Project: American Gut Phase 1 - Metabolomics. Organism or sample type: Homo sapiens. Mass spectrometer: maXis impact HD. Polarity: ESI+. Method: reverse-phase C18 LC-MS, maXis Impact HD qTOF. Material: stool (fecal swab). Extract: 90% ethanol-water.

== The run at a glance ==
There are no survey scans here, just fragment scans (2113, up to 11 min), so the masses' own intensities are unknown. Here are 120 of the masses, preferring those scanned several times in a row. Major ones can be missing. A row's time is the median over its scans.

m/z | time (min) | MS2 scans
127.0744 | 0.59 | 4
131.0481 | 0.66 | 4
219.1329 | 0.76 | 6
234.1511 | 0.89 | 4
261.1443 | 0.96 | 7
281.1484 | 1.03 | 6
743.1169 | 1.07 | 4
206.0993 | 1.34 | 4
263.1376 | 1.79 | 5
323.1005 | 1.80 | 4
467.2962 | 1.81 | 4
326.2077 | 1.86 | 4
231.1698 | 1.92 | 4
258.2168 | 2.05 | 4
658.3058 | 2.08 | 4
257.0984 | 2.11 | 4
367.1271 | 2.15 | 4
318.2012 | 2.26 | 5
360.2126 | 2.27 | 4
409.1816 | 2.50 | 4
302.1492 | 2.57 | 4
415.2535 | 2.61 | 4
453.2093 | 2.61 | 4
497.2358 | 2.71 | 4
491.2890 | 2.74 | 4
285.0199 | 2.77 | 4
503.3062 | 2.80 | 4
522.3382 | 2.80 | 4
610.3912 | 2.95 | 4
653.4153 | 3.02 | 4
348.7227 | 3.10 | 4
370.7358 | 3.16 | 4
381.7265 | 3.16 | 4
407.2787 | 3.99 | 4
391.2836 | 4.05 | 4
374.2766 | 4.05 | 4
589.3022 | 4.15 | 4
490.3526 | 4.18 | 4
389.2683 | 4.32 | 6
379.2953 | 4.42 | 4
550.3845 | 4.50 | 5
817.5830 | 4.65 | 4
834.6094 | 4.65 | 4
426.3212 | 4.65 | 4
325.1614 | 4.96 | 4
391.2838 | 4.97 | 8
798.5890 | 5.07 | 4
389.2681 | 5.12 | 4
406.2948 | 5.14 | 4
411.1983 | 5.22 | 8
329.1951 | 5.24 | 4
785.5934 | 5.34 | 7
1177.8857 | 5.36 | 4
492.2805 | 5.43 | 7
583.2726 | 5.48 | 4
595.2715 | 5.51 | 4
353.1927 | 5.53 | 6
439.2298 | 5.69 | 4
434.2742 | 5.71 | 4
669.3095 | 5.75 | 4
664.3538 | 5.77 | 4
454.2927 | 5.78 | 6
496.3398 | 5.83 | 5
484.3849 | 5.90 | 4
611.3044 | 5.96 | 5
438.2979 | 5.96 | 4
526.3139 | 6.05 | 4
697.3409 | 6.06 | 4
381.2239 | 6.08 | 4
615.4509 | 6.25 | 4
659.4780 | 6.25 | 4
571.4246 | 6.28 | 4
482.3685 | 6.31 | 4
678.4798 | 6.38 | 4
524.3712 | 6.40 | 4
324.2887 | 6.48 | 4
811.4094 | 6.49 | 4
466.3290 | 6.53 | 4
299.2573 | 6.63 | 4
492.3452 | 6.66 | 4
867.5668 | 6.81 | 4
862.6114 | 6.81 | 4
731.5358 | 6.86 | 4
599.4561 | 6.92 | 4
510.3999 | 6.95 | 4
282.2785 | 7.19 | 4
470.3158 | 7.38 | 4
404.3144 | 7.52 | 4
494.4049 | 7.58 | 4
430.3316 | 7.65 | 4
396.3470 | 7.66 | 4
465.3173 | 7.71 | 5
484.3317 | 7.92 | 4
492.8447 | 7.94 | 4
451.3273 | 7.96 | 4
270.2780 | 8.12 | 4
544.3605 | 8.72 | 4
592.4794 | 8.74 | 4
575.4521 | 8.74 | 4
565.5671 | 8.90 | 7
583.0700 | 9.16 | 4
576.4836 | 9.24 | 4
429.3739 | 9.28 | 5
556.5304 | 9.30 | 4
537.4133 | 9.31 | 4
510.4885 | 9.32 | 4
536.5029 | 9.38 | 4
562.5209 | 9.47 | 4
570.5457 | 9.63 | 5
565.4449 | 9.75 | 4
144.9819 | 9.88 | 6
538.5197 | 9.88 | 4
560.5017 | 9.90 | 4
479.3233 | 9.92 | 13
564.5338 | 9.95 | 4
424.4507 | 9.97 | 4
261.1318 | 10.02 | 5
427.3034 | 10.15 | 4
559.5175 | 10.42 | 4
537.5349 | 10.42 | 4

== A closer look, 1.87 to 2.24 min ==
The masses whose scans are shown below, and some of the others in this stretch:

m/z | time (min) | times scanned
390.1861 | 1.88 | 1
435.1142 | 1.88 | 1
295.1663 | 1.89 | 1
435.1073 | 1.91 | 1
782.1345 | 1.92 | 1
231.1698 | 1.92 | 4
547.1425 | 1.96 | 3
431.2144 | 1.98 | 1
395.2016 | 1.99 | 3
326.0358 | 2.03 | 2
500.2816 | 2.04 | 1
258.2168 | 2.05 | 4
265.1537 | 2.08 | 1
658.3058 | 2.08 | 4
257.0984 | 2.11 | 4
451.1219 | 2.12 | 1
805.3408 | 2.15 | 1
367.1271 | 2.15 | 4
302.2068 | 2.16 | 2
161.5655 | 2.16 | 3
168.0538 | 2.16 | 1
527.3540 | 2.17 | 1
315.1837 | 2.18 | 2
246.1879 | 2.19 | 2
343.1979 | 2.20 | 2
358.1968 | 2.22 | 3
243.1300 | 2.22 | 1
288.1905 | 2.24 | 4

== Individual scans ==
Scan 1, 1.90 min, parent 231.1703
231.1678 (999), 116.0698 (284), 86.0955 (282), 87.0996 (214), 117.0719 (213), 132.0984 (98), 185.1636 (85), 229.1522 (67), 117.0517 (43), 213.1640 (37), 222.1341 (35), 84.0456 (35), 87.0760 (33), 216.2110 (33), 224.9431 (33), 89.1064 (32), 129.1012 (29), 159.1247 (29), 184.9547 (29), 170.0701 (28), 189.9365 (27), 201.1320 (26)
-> The ion is C11H23N2O3+. A better scan would help confirm this.

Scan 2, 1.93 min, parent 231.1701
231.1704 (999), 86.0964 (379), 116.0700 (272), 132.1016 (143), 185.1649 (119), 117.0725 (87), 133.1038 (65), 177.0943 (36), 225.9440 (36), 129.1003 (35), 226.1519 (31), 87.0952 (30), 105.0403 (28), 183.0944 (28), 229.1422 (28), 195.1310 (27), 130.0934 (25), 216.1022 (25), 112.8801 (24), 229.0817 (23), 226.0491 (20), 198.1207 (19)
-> C11H23N2O3+; most likely C11H22N2O3 as [M+H]+. No structure assigned. Estimated probability 0.93. Class: Carboxylic acids and derivatives. A better scan would help confirm this.
Peaks: 86.0964 C5H12N+; 116.0700 C5H10NO2+; 132.1016 C6H14NO2+; 231.1704 C11H23N2O3+ precursor

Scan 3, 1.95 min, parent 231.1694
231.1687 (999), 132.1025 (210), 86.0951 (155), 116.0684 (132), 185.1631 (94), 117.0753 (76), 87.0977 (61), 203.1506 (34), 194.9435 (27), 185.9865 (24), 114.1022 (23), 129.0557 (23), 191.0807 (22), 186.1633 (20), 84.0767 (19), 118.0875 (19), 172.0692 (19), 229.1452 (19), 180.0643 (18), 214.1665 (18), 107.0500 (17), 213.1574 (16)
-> The ion is C11H23N2O3+. A better scan would help confirm this.

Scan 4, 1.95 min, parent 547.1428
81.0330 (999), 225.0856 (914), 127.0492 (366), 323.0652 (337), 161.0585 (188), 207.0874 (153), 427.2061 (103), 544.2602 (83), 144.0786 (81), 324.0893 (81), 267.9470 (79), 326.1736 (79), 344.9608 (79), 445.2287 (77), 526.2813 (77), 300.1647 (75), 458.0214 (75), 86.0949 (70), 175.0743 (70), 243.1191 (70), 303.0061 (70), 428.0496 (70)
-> C20H28N4O12P+; most likely C20H27N4O12P as [M+H]+. No structure assigned. Estimated probability 0.83. Class: Pyrimidine nucleotides.
Peaks: 81.0330 C5H5O+; 86.0949 C5H12N+; 127.0492 C5H7N2O2+; 175.0743 C11H11O2+; 225.0856 C10H13N2O4+; 243.1191 C6H20N4O4P+; 267.9470 C5H3NO10P+; 344.9608 C11H6O11P+
Chance of each structure for C20H27N4O12P [M+H]+: Cc1cn(C2CC(O)C(COP(=O)(O)OC3CC(n4cc(C)c(=O)[nH]c4=O)OC3CO)O2)c(=O)[nH]c1=O, p=0.45; Cc1cn(C2CC(OP(=O)(O)OC3CC(n4cc(C)c(=O)[nH]c4=O)OC3CO)C(CO)O2)c(=O)[nH]c1=O, p=0.18; Cc1cn(C2CC(OP(=O)(O)OCC3(CO)Cc4c(C)c(=O)[nH]c(=O)n4CO3)C(CO)O2)c(=O)[nH]c1=O, p=0.03; none of these, p=0.34

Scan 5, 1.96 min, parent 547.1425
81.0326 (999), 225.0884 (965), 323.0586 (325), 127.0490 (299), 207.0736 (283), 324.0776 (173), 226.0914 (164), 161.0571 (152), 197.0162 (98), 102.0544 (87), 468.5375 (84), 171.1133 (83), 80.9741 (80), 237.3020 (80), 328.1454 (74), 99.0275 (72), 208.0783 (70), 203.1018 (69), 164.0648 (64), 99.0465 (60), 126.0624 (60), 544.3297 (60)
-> C20H28N4O12P+; most likely C20H27N4O12P as [M+H]+. No structure assigned. Estimated probability 0.83. Class: Pyrimidine nucleotides.
Peaks: 80.9741 H2O3P+; 81.0326 C5H5O+; 102.0544 C4H8NO2+; 127.0490 C5H7N2O2+; 164.0648 C4H10N3O4+; 203.1018 C8H15N2O4+
Chance of each structure for C20H27N4O12P [M+H]+: Cc1cn(C2CC(O)C(COP(=O)(O)OC3CC(n4cc(C)c(=O)[nH]c4=O)OC3CO)O2)c(=O)[nH]c1=O, p=0.45; Cc1cn(C2CC(OP(=O)(O)OC3CC(n4cc(C)c(=O)[nH]c4=O)OC3CO)C(CO)O2)c(=O)[nH]c1=O, p=0.20; none of these, p=0.35

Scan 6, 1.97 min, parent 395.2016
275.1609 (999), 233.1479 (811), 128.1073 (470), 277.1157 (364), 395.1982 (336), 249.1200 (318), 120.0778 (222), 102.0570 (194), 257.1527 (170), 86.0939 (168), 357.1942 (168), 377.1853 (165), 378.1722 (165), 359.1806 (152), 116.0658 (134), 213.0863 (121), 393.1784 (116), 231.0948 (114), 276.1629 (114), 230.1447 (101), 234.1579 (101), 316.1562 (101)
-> Neutral losses: NH3 to 378.1722, C6H10O5 to 233.1479.

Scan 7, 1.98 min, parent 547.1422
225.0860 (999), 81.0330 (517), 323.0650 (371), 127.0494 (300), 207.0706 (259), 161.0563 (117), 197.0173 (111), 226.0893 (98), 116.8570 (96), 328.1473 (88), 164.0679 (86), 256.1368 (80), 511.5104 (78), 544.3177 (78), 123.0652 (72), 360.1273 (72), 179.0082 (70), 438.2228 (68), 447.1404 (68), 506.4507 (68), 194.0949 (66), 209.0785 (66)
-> C20H28N4O12P+; most likely C20H27N4O12P as [M+H]+. No structure assigned. Estimated probability 0.83. Class: Pyrimidine nucleotides.
Peaks: 81.0330 C5H5O+; 127.0494 C5H7N2O2+; 161.0563 C8H7N3O+•; 194.0949 C14H12N+; 197.0173 C7H5N2O5+; 207.0706 C5H11N4O5+; 256.1368 C9H22NO7+; 328.1473 C14H22N3O6+
Chance of each structure for C20H27N4O12P [M+H]+: Cc1cn(C2CC(O)C(COP(=O)(O)OC3CC(n4cc(C)c(=O)[nH]c4=O)OC3CO)O2)c(=O)[nH]c1=O, p=0.45; Cc1cn(C2CC(OP(=O)(O)OC3CC(n4cc(C)c(=O)[nH]c4=O)OC3CO)C(CO)O2)c(=O)[nH]c1=O, p=0.17; Cc1cn(C2CC(OP(=O)(O)OCC3(CO)Cc4c(C)c(=O)[nH]c(=O)n4CO3)C(CO)O2)c(=O)[nH]c1=O, p=0.05; none of these, p=0.33

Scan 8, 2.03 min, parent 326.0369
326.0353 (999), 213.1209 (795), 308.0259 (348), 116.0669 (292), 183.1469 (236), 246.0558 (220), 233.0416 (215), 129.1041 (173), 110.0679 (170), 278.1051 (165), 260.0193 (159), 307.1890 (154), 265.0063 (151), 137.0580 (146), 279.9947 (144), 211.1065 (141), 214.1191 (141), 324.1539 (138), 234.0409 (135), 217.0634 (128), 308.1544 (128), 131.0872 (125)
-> Ion formula probably C11H12N5O3S2+.

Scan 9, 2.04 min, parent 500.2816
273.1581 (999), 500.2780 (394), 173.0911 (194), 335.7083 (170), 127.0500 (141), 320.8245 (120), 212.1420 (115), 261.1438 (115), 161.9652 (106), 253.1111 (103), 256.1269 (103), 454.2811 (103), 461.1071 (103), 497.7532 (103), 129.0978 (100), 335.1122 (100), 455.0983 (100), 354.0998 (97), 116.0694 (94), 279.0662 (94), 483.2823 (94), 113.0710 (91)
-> Small ions: 116.0694 C5H10NO2+, 113.0710 C5H9N2O+.

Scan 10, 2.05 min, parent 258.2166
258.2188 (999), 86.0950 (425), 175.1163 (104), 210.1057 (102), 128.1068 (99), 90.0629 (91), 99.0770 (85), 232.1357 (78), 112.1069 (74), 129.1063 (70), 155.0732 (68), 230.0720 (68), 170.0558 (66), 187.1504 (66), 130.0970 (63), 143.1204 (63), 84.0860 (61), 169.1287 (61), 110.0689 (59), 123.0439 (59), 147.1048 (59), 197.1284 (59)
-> Small ions: 128.1068 C7H14NO+, 86.0950 C5H12N+.

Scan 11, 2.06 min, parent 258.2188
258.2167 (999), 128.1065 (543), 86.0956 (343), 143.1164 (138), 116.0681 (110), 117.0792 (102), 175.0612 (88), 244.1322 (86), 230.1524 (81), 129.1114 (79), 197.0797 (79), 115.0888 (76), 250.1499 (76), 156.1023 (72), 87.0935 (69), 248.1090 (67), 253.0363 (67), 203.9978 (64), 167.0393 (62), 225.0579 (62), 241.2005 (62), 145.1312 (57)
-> Small ions: 128.1065 C7H14NO+, 86.0956 C5H12N+.

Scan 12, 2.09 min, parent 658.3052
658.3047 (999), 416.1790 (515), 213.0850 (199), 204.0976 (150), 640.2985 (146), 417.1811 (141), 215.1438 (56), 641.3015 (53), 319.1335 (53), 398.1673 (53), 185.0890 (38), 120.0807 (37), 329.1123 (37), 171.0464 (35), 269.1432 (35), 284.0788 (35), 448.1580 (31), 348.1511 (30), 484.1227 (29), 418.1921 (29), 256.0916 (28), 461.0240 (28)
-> Level 4: C35H42F3N3O6 | [M+H]+.
Peaks: 185.0890 C6H12F3N2O+; 213.0850 C9H13N2O4+; 215.1438 C12H20FO2+; 640.2985 C35H41F3N3O5+; 658.3047 C35H43F3N3O6+ precursor

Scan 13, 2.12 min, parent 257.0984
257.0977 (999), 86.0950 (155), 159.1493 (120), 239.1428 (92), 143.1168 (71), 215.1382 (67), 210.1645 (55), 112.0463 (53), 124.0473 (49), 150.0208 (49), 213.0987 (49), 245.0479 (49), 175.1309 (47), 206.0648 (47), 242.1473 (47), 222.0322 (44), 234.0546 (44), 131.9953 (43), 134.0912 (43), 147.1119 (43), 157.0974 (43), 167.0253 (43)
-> Small ions: 147.1119 C6H15N2O2+, 86.0950 C5H12N+.

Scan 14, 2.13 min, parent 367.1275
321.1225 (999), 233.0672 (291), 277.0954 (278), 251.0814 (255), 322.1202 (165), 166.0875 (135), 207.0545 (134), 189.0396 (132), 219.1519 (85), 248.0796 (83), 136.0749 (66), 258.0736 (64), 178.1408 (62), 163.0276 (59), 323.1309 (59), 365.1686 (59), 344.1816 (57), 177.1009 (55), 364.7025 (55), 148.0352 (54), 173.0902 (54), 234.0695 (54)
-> Ion formula probably C18H18F3N2O3+. A better scan would help confirm this.

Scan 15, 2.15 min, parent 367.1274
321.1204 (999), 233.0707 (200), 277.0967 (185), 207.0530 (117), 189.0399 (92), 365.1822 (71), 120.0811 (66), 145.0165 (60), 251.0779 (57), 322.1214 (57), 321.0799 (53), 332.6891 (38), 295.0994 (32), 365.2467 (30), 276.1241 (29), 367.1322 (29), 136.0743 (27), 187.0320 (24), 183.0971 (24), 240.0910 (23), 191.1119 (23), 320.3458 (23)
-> C18H18F3N2O3+; most likely C18H17F3N2O3 as [M+H]+. No structure assigned. A better scan would help confirm this. Estimated probability 0.80.
Peaks: 120.0811 C5H11FNO+; 251.0779 C13H10F3N2+; 277.0967 C14H14FN2O3+; 321.1204 C17H16F3N2O+
Chance of each structure for C18H17F3N2O3 [M+H]+: Ridogrel, O=C(O)CCCCON=C(c1cccnc1)c1cccc(C(F)(F)F)c1, p=0.25; none of these, p=0.75

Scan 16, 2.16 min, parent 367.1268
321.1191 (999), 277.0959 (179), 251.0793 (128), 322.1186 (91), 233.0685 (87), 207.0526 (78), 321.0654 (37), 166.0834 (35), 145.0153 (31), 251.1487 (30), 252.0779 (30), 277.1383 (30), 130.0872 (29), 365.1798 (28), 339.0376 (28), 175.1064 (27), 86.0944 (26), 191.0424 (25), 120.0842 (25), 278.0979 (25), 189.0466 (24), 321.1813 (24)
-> C18H18F3N2O3+; most likely C18H17F3N2O3 as [M+H]+. No structure assigned. A better scan would help confirm this. Estimated probability 0.80.
Peaks: 233.0685 C15H9N2O+; 251.0793 C15H11N2O2+; 277.0959 C14H14FN2O3+; 321.1191 C17H16F3N2O+
Chance of each structure for C18H17F3N2O3 [M+H]+: Ridogrel, O=C(O)CCCCON=C(c1cccnc1)c1cccc(C(F)(F)F)c1, p=0.25; none of these, p=0.75

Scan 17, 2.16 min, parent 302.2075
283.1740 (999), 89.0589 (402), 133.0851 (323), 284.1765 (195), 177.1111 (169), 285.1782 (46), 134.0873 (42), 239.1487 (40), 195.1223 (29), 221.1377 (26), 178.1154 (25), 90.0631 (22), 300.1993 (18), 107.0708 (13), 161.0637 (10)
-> Reads as magnesium adduct ion (MgC16H31O2Na+). Estimated probability 0.53.

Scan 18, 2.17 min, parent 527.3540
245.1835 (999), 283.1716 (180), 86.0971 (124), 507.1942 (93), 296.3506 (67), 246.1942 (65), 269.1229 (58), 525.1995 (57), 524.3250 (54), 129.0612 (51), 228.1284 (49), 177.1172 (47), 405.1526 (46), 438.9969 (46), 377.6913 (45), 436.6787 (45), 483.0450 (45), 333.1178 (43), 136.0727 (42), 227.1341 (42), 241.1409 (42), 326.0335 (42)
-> Ion formula probably C25H47N6O6+. Estimated probability 0.53.
Peaks: 227.1341 C6H19N4O5+; 228.1284 C5H18N5O5+; 241.1409 C13H21O4+; 245.1835 C12H25N2O3+; 246.1942 C15H24N3+; 269.1229 C11H17N4O4+; 283.1716 C8H23N6O5+

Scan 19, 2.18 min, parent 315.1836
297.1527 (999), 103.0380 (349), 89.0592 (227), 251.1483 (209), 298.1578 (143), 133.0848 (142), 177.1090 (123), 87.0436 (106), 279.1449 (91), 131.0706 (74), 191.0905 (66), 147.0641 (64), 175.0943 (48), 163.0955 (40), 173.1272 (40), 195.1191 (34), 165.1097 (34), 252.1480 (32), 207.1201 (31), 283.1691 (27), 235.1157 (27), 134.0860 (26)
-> Reads as magnesium adduct ion (MgC15H31O3S+). Estimated probability 0.50.

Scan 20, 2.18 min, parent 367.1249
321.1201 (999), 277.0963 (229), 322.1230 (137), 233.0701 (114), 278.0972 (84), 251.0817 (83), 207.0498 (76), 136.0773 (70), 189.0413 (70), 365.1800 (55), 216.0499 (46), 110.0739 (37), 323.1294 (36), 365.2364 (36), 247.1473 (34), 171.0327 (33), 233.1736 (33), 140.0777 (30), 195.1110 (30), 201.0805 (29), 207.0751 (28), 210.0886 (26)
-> C18H18F3N2O3+; most likely C18H17F3N2O3 as [M+H]+. No structure assigned. A better scan would help confirm this. Estimated probability 0.78.
Peaks: 251.0817 C12H12FN2O3+; 277.0963 C14H14FN2O3+; 321.1201 C17H16F3N2O+
Chance of each structure for C18H17F3N2O3 [M+H]+: Ridogrel, O=C(O)CCCCON=C(c1cccnc1)c1cccc(C(F)(F)F)c1, p=0.25; none of these, p=0.75

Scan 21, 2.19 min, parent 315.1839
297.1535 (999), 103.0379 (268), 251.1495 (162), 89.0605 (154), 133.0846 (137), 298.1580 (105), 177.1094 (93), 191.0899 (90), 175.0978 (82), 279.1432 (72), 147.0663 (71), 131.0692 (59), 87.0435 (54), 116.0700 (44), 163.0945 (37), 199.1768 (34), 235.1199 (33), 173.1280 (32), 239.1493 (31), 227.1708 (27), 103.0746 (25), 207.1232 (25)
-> Reads as magnesium adduct ion (MgC15H31O3S+). Estimated probability 0.50.

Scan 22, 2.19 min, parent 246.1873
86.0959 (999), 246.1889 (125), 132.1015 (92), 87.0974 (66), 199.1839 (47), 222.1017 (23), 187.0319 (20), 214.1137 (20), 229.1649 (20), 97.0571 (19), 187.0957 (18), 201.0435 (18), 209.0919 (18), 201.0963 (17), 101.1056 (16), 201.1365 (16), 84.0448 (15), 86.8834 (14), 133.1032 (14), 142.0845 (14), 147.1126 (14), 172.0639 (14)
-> Small ions: 86.0959 C5H12N+.

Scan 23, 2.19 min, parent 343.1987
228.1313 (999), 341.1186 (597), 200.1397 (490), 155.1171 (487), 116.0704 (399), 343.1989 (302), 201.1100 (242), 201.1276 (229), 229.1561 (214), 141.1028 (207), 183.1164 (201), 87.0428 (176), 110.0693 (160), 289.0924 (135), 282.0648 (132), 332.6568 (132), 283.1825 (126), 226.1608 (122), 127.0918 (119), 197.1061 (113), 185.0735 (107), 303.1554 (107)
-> Small ions: 155.1171 C8H15N2O+, 116.0704 C5H10NO2+, 87.0428 C4H7O2+.

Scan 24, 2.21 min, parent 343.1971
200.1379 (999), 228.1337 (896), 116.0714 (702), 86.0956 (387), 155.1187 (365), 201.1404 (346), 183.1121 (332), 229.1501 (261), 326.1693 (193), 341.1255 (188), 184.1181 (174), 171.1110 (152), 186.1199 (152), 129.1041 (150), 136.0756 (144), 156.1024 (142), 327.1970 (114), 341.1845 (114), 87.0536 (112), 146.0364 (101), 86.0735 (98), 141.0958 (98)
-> Ion formula probably C15H27N4O5+. The call may need more than this one scan. Estimated probability 0.55.
Peaks: 86.0956 C5H12N+; 136.0756 C8H10NO+; 171.1110 C8H15N2O2+; 183.1121 C9H15N2O2+; 200.1379 C9H18N3O2+; 228.1337 C10H18N3O3+; 326.1693 C15H24N3O5+

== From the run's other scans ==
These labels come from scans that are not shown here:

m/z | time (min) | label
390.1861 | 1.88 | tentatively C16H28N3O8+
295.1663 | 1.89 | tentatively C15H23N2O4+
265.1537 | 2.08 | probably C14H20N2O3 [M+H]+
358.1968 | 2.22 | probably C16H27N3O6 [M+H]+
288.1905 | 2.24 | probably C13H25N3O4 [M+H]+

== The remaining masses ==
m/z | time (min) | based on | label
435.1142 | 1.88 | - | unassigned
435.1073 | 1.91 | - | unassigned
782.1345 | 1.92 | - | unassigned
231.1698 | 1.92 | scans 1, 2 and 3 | probably C11H22N2O3 [M+H]+
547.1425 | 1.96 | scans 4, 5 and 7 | probably C20H27N4O12P [M+H]+
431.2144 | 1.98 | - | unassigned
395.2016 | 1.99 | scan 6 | unassigned
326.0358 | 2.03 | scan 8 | tentatively C11H12N5O3S2+
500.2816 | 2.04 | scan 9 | unassigned
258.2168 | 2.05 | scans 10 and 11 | unassigned
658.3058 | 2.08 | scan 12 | probably C35H42F3N3O6 [M+H]+
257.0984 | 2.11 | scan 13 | unassigned
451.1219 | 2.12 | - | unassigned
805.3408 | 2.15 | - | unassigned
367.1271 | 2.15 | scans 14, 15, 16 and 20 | probably C18H17F3N2O3 [M+H]+
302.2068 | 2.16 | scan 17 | probably a magnesium adduct ion
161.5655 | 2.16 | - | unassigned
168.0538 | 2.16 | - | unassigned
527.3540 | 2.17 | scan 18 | tentatively C25H47N6O6+
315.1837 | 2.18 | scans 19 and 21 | probably a magnesium adduct ion
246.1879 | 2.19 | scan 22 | unassigned
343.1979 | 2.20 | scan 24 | tentatively C15H27N4O5+
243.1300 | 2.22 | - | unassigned